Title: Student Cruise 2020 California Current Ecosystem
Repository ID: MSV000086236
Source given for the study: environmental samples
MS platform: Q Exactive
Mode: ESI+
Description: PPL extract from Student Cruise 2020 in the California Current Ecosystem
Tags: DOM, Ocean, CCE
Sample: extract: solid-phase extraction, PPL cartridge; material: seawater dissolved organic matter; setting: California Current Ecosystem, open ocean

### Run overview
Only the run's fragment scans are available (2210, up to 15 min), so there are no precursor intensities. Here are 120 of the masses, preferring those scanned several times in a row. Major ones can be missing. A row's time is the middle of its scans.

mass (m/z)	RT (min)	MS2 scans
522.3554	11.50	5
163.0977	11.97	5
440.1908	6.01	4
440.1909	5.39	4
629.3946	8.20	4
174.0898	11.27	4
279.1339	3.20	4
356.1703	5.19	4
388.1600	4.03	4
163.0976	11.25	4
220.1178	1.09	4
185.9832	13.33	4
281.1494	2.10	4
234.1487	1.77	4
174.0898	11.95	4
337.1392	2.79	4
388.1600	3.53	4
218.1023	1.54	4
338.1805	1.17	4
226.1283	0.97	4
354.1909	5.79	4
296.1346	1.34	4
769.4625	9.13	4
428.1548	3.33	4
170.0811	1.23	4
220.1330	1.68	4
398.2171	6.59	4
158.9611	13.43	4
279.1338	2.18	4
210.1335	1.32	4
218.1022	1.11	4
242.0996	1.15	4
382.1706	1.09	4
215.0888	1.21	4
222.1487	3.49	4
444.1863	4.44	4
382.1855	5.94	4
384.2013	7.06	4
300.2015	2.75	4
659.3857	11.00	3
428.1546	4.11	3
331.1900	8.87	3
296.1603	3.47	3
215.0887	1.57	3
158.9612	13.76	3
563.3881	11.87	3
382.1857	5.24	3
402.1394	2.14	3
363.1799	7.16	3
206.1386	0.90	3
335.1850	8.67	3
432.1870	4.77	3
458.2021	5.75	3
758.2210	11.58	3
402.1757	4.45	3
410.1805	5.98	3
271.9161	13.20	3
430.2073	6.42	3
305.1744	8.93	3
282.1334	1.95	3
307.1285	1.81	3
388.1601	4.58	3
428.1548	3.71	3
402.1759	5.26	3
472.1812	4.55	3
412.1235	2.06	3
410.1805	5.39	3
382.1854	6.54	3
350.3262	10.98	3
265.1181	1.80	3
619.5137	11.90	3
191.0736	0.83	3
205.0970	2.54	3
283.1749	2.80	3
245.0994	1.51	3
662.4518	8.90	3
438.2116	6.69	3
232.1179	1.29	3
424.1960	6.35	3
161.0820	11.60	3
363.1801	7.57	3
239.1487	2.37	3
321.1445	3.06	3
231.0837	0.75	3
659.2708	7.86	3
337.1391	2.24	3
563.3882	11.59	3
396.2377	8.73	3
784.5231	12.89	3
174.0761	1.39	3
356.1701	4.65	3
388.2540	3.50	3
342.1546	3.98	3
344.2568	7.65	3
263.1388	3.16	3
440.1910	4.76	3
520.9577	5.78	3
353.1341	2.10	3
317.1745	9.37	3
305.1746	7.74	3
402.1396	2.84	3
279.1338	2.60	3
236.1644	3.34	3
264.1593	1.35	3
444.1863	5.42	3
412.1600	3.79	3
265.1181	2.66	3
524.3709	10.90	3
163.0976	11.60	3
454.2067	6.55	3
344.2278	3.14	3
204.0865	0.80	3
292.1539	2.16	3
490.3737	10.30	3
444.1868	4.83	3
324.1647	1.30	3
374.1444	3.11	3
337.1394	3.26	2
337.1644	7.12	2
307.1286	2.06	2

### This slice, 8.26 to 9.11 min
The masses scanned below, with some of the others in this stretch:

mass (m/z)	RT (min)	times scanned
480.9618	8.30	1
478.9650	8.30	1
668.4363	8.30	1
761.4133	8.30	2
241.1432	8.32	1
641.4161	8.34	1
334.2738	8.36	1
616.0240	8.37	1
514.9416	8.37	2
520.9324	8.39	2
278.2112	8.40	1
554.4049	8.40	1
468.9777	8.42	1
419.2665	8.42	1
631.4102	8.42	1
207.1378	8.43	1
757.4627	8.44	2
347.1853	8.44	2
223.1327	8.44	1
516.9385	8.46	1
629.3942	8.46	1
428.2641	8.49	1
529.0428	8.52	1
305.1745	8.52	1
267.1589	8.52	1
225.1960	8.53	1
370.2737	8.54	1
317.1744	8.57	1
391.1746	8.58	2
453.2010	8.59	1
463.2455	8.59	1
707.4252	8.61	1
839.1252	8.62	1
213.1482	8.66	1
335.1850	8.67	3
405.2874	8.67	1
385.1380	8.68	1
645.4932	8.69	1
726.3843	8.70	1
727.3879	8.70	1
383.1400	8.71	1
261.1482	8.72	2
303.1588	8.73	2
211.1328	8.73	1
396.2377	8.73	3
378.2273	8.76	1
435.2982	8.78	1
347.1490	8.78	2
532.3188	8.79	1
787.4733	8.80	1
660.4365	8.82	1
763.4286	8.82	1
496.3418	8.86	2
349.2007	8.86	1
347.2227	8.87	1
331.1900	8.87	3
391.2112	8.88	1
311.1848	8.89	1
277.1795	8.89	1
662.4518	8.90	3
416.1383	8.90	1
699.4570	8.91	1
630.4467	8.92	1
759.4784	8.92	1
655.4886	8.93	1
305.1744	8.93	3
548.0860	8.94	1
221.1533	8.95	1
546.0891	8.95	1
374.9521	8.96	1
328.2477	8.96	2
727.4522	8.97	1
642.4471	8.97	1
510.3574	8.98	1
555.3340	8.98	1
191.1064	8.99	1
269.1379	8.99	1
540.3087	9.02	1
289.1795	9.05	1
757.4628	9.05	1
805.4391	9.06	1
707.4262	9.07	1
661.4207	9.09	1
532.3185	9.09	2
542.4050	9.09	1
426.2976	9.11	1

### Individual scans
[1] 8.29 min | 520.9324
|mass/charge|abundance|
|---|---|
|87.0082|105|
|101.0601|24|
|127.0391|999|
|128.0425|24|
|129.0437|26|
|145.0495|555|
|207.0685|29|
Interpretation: Ranked ion formulas (unconfirmed): C16H9O16S2+, score 0.56. Small ions: 127.0391 C6H7O3+, 87.0082 C3H3O3+.

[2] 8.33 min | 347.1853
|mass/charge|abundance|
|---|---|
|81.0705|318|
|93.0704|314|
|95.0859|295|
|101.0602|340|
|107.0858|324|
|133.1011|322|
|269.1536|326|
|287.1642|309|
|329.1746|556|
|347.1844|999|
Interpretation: Composition C20H27O5+; not identified further. Confidence 0.99.

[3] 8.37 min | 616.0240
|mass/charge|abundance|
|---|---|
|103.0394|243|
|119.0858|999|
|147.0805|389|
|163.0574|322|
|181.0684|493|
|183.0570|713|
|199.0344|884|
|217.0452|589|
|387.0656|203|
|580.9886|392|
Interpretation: Losses from the precursor: H2O + NH3 to 580.9886. Small ions: 147.0805 C10H11O+, 119.0858 C9H11+, 103.0394 C4H7O3+.

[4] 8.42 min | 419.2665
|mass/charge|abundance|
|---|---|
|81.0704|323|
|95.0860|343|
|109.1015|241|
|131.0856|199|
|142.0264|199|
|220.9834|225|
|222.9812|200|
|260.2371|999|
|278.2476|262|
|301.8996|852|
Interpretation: Peaks explained: 260.2371 C18H30N+, 95.0860 C7H11+. Likely formula C20H39N2O5P ([M+H]+, ion C20H40N2O5P+). Confidence 0.89. Class: Organic phosphoric acids and derivatives.
Ranked candidates for C20H39N2O5P [M+H]+: CCCCCCCC=CC=CCCC=CC(O)C(N)COP(=O)(O)OCCN (in silico): 0.18; other: 0.82

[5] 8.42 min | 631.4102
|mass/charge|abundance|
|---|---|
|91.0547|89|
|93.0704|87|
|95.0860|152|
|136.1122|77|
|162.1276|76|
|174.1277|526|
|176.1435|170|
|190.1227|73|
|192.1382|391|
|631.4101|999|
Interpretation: Small ions: 174.1277 C12H16N+, 136.1122 C9H14N+, 95.0860 C7H11+, 93.0704 C7H9+, 91.0547 C7H7+. Commonly read as 91.0547 (benzyl or tropylium), though other structures fit.

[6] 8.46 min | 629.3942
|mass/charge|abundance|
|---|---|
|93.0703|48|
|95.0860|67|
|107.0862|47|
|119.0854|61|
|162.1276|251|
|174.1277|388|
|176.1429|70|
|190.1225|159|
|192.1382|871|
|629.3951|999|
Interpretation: Small ions: 107.0862 C8H11+, 95.0860 C7H11+, 93.0703 C7H9+.

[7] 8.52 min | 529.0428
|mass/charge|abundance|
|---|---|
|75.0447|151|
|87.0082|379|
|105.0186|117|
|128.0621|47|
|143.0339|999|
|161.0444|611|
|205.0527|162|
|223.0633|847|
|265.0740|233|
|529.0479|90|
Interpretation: Small ions: 105.0186 C3H5O4+, 87.0082 C3H3O3+, 75.0447 C3H7O2+.

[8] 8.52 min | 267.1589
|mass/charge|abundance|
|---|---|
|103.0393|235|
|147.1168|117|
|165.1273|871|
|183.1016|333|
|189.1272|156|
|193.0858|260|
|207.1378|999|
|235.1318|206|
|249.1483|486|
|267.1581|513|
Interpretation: Losses from the precursor: H2O to 249.1483, C2H4O2 to 207.1378. Small ions: 147.1168 C11H15+, 103.0393 C4H7O3+.

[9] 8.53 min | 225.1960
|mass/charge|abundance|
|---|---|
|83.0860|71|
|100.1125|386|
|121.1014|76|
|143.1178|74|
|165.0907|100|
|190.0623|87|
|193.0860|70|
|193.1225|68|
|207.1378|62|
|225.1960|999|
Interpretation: Tentatively Dicyclohexylurea, O=C(NC1CCCCC1)NC1CCCCC1 (C13H24N2O, [M+H]+). Confidence 0.69.
Ranked candidates for C13H24N2O [M+H]+: Dicyclohexylurea, O=C(NC1CCCCC1)NC1CCCCC1: 0.69; other: 0.31

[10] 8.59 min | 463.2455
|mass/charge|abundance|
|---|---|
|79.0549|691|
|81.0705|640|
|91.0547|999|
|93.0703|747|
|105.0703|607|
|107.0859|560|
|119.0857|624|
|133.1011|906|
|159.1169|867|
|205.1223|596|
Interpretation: Ranked ion formulas (unconfirmed): C22H40O8P+, score 0.76; C27H36NaO5+, score 0.08. If right, neutral C22H39O8P, [M+H]+. Assuming C22H40O8P+: fragments: 159.1169 C12H15+, 133.1011 C10H13+, 93.0703 C7H9+, 91.0547 C7H7+, 81.0705 C6H9+, 79.0549 C6H7+.

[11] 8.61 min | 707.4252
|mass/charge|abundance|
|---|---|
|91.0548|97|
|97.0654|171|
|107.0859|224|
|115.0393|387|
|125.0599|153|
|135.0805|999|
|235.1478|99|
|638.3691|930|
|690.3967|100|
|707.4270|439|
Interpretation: Ranked ion formulas (unconfirmed): C41H59N2O8+, score 0.63. If right, neutral C41H58N2O8, [M+H]+. Assuming C41H59N2O8+: peaks explained: 638.3691 C37H52NO8+, 135.0805 C9H11O+, 125.0599 C7H9O2+, 115.0393 C5H7O3+, 107.0859 C8H11+, 97.0654 C6H9O+.

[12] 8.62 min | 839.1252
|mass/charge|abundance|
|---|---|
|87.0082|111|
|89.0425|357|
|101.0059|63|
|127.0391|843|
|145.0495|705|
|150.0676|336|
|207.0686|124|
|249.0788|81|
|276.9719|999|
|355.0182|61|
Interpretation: Small ions: 127.0391 C6H7O3+, 87.0082 C3H3O3+.

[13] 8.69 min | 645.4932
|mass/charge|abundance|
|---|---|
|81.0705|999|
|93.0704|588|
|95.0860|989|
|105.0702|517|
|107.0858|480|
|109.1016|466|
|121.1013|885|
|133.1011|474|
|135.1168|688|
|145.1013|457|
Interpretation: Tentative composition C36H69O9+. Another ion of the same compound would help confirm this. Confidence 0.68.

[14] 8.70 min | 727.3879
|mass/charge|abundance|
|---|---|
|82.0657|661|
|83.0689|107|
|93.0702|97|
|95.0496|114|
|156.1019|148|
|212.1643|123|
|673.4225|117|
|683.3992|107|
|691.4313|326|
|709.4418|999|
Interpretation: Losses from the precursor: CO2 to 683.3992. Small ions: 156.1019 C8H14NO2+, 95.0496 C6H7O+, 93.0702 C7H9+, 82.0657 C5H8N+.

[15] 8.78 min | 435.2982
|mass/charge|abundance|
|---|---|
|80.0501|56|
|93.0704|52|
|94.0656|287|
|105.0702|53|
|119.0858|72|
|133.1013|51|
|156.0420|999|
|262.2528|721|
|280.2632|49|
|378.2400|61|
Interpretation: Small ions: 119.0858 C9H11+, 105.0702 C8H9+, 94.0656 C6H8N+, 93.0704 C7H9+, 80.0501 C5H6N+.

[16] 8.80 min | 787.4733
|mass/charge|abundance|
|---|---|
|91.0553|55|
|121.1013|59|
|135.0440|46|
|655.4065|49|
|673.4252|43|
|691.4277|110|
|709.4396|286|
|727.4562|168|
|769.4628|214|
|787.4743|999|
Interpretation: Assigned ions: 727.4562 C41H63N2O9+, 121.1013 C9H13+, 91.0553 C7H7+. Tentative composition C43H67N2O11+. Confidence 0.61.
Ranked candidates for C43H63NO11 [M+NH4]+: selamectin, COC1CC(OC2C(C)=CCC3CC(CC4(CCC(C)C(C5CCCCC5)O4)O3)OC(=O)C3C=C(C)C(=NO)C4OCC(=CC=CC2C)C34O)OC(C)C1O: 0.13; other: 0.87

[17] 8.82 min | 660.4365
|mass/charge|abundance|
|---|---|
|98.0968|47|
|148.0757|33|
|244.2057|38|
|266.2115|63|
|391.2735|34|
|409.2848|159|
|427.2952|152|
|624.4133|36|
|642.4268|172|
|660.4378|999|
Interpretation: Assigned ions: 642.4268 C40H56N3O4+, 266.2115 C16H28NO2+, 98.0968 C6H12N+. Tentative composition C40H58N3O5+. Confidence 0.67.

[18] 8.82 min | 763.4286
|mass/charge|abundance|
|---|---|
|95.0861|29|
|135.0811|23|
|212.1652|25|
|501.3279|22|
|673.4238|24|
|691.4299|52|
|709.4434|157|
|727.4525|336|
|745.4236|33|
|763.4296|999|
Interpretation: Small ions: 135.0811 C9H11O+, 95.0861 C7H11+.

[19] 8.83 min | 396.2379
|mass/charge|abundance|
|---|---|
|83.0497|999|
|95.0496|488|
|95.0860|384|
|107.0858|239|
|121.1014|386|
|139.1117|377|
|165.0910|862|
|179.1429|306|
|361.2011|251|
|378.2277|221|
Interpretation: Assigned ions: 165.0910 C10H13O2+, 95.0496 C6H7O+, 83.0497 C5H7O+. Composition C21H34NO6+; not identified further. Confidence 1.00.

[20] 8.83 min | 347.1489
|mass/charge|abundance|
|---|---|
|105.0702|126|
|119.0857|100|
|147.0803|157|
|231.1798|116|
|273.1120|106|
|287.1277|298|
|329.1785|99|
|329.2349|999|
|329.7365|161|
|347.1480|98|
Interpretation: Tentative composition C19H23O6+. A better scan would help confirm this.

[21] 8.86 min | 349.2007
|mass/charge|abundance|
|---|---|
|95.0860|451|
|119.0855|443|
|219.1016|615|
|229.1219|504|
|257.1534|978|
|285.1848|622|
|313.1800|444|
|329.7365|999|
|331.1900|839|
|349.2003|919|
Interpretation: Fragments: 313.1800 C20H25O3+, 285.1848 C19H25O2+, 257.1534 C17H21O2+, 219.1016 C13H15O3+, 119.0855 C9H11+, 95.0860 C7H11+. Likely formula C20H28O5 ([M+H]+, ion C20H29O5+). Confidence 0.86.

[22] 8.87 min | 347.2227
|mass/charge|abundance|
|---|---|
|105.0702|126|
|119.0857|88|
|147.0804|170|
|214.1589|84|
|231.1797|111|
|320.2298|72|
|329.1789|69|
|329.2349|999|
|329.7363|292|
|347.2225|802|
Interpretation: Assigned ions: 147.0804 C10H11O+, 105.0702 C8H9+. Tentative composition C21H31O4+. Much of the strong signal is not assigned to this ion.

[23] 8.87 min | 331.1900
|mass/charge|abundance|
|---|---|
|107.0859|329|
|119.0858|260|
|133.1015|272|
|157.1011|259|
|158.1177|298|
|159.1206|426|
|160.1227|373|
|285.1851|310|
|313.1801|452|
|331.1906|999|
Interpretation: Comes out with scan 21, and the two masses fit one molecule, C20H28O5, as [M+H]+ there and [M+H-H2O]+ here. So this ion is probably C20H27O4+.

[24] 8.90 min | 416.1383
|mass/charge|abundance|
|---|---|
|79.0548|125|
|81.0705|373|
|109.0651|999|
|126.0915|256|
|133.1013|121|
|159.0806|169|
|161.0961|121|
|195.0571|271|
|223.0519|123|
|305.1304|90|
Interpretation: Assigned product ions: 109.0651 C7H9O+, 81.0705 C6H9+. Tentative composition C20H28Cl2NO4+. Confidence 0.62.

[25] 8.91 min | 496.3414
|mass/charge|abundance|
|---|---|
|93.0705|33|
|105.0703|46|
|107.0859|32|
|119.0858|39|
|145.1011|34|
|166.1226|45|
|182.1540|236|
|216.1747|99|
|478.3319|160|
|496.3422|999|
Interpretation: Peaks explained: 478.3319 C31H44NO3+, 216.1747 C15H22N+, 182.1540 C11H20NO+. Composition C31H46NO4+; not identified further. Confidence 0.98.

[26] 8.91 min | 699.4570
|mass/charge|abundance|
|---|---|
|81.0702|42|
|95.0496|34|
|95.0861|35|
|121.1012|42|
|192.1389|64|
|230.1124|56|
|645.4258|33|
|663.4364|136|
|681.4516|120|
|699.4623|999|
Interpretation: Peaks explained: 192.1389 C12H18NO+, 121.1012 C9H13+, 95.0861 C7H11+, 95.0496 C6H7O+, 81.0702 C6H9+. Tentative composition C40H63N2O8+. Confidence 0.74.

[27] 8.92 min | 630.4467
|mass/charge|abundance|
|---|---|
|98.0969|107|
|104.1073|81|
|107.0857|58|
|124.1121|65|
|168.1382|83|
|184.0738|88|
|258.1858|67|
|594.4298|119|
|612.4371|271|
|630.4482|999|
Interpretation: Ranked ion formulas (unconfirmed): C36H60N3O6+, score 0.35. Losses from the precursor: H2O to 612.4371. Small ions: 124.1121 C8H14N+, 107.0857 C8H11+, 104.1073 C5H14NO+, 98.0969 C6H12N+. Commonly read as 104.1073 (choline), though other structures fit.

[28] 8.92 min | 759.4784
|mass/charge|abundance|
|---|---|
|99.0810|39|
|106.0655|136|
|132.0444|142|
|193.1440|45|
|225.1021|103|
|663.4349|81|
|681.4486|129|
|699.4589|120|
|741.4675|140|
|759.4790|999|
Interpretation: Losses from the precursor: C2H4O2 to 699.4589. Small ions: 132.0444 C8H6NO+, 106.0655 C7H8N+, 99.0810 C6H11O+.

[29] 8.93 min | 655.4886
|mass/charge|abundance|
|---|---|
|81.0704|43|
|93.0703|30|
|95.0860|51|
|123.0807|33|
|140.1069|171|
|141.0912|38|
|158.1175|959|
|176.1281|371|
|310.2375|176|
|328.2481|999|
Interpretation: Peaks explained: 176.1281 C8H18NO3+, 158.1175 C8H16NO2+, 140.1069 C8H14NO+, 95.0860 C7H11+, 81.0704 C6H9+. Composition C36H67N2O8+; not identified further. Confidence 0.99.

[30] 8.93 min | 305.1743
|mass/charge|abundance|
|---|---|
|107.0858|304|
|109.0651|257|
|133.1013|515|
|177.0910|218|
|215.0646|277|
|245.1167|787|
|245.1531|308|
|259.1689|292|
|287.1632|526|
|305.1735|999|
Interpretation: Losses from the precursor: CH2O2 to 259.1689, C2H4O2 to 245.1531. Small ions: 133.1013 C10H13+, 109.0651 C7H9O+, 107.0858 C8H11+.

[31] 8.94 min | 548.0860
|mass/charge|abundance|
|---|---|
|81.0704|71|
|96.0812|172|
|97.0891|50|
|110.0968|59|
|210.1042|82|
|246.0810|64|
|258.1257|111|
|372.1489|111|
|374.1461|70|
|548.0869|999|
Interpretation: Small ions: 110.0968 C7H12N+, 96.0812 C6H10N+, 81.0704 C6H9+.

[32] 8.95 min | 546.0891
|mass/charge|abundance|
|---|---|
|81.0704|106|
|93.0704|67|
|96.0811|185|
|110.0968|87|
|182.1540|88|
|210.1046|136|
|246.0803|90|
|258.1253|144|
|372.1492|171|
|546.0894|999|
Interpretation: Small ions: 110.0968 C7H12N+, 96.0811 C6H10N+, 93.0704 C7H9+, 81.0704 C6H9+.

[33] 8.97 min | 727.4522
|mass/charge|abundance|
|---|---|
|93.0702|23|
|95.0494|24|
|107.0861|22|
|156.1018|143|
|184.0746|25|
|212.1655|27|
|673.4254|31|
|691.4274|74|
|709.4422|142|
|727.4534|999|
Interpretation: Fragment formulas: 709.4422 C41H61N2O8+, 212.1655 C12H22NO2+, 156.1018 C8H14NO2+, 107.0861 C8H11+, 95.0494 C6H7O+, 93.0702 C7H9+. Tentative composition C41H63N2O9+. Confidence 0.54.

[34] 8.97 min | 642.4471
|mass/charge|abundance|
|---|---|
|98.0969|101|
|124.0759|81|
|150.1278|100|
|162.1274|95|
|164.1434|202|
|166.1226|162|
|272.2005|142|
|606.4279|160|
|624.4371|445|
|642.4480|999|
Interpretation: Fragments: 624.4371 C37H58N3O5+, 166.1226 C10H16NO+, 164.1434 C11H18N+. Tentative composition C37H60N3O6+. Confidence 0.54.

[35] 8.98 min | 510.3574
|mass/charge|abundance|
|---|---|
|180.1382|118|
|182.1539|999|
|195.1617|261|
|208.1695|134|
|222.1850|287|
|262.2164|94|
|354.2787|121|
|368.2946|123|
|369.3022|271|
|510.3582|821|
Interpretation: Fragment formulas: 222.1850 C14H24NO+, 208.1695 C13H22NO+, 182.1539 C11H20NO+. Tentative composition C32H48NO4+. Confidence 0.80.

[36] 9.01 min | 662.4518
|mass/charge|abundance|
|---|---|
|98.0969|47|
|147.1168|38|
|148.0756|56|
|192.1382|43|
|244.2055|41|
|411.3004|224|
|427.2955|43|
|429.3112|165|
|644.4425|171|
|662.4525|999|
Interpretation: Peaks explained: 644.4425 C40H58N3O4+, 429.3112 C26H41N2O3+, 148.0756 C9H10NO+. Tentative composition C40H60N3O5+. Confidence 0.81.

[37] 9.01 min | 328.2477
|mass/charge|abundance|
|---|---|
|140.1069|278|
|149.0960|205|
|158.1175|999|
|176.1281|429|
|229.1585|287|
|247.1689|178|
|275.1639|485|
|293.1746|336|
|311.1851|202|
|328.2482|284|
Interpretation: Assigned ions: 229.1585 C16H21O+, 176.1281 C8H18NO3+, 158.1175 C8H16NO2+, 149.0960 C10H13O+, 140.1069 C8H14NO+. Likely CC(C)CC1NC(=O)CCCCCCCC(C)OC(=O)CC1O or a close isomer (C18H33NO4, [M+H]+). Confidence 0.73.

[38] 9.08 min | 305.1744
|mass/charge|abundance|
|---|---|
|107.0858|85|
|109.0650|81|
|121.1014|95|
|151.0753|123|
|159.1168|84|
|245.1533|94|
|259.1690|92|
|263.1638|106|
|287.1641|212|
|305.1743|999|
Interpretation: Fragments: 287.1641 C18H23O3+, 259.1690 C17H23O2+, 159.1168 C12H15+, 151.0753 C9H11O2+, 121.1014 C9H13+, 107.0858 C8H11+. Composition C18H25O4+; not identified further. Confidence 1.00.

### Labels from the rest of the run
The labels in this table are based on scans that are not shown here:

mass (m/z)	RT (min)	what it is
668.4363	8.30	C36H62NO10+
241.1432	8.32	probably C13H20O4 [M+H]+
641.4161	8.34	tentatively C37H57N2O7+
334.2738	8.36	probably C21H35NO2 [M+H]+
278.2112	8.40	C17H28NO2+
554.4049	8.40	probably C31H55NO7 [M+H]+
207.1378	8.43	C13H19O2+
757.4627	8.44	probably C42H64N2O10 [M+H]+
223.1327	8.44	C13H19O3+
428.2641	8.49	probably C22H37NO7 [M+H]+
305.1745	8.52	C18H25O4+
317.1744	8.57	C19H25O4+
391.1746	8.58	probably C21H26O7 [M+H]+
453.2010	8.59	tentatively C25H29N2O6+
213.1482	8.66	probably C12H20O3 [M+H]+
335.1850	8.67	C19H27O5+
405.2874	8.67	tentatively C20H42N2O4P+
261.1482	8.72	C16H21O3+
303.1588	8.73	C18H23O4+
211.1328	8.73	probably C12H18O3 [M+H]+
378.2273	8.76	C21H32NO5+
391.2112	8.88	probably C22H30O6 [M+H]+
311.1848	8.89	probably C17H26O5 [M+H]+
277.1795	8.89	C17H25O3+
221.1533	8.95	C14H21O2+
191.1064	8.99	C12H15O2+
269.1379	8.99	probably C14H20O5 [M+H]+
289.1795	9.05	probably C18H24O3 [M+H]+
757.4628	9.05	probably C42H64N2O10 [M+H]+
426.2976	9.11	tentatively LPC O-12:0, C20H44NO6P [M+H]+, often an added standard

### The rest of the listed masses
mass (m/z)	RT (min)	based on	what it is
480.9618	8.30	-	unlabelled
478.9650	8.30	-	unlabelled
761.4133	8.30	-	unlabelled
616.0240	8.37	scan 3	unlabelled
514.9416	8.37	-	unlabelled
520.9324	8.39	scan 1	unlabelled
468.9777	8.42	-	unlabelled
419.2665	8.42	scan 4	probably C20H39N2O5P [M+H]+
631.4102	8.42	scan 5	unlabelled
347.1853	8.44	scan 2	C20H27O5+
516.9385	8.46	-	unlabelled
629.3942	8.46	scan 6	unlabelled
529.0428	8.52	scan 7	unlabelled
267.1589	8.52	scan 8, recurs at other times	unlabelled (perhaps background, or a peak's tail)
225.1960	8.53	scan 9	tentatively Dicyclohexylurea, C13H24N2O [M+H]+, usually a lab contaminant
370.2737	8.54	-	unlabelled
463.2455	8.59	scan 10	unlabelled
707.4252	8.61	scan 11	unlabelled
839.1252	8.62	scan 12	unlabelled
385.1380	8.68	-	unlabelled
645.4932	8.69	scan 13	tentatively C36H69O9+
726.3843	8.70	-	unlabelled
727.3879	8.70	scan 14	unlabelled
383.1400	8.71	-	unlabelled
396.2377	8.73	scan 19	C21H34NO6+
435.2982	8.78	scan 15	unlabelled
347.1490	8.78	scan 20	tentatively C19H23O6+
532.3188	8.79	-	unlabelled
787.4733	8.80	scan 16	tentatively C43H67N2O11+
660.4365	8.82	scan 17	tentatively C40H58N3O5+
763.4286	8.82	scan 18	unlabelled
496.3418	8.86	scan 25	C31H46NO4+
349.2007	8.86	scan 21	probably C20H28O5 [M+H]+
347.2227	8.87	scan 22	tentatively C21H31O4+ (the spectrum may be mixed)
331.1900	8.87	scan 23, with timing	probably [M+H-H2O]+ of the molecule that gives 349.2007 (C20H28O5)
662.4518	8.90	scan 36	tentatively C40H60N3O5+
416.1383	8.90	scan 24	tentatively C20H28Cl2NO4+
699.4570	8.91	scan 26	tentatively C40H63N2O8+
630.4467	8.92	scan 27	unlabelled
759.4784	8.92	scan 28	unlabelled
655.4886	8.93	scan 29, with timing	probably [2M+H]+ of the molecule that gives 328.2477 (likely CC(C)CC1NC(=O)CCCCCCCC(C)OC(=O)CC1O or an isomer)
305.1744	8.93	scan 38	C18H25O4+
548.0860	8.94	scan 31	unlabelled
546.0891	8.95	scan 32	unlabelled
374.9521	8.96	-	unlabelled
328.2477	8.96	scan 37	likely CC(C)CC1NC(=O)CCCCCCCC(C)OC(=O)CC1O or an isomer, C18H33NO4 [M+H]+
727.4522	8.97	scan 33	tentatively C41H63N2O9+
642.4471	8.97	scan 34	tentatively C37H60N3O6+
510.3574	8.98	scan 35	tentatively C32H48NO4+
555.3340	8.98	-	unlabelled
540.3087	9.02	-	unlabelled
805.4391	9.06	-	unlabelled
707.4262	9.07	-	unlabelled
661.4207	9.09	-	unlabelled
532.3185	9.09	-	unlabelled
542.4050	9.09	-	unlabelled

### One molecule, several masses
- At 8.86 min, 2 masses probably come from one molecule, C20H28O5: 349.2007 [M+H]+ and 331.1900 [M+H-H2O]+.
- At 8.96 min, 2 masses probably come from one molecule, likely CC(C)CC1NC(=O)CCCCCCCC(C)OC(=O)CC1O or an isomer (C18H33NO4): 328.2477 [M+H]+ and 655.4886 [2M+H]+.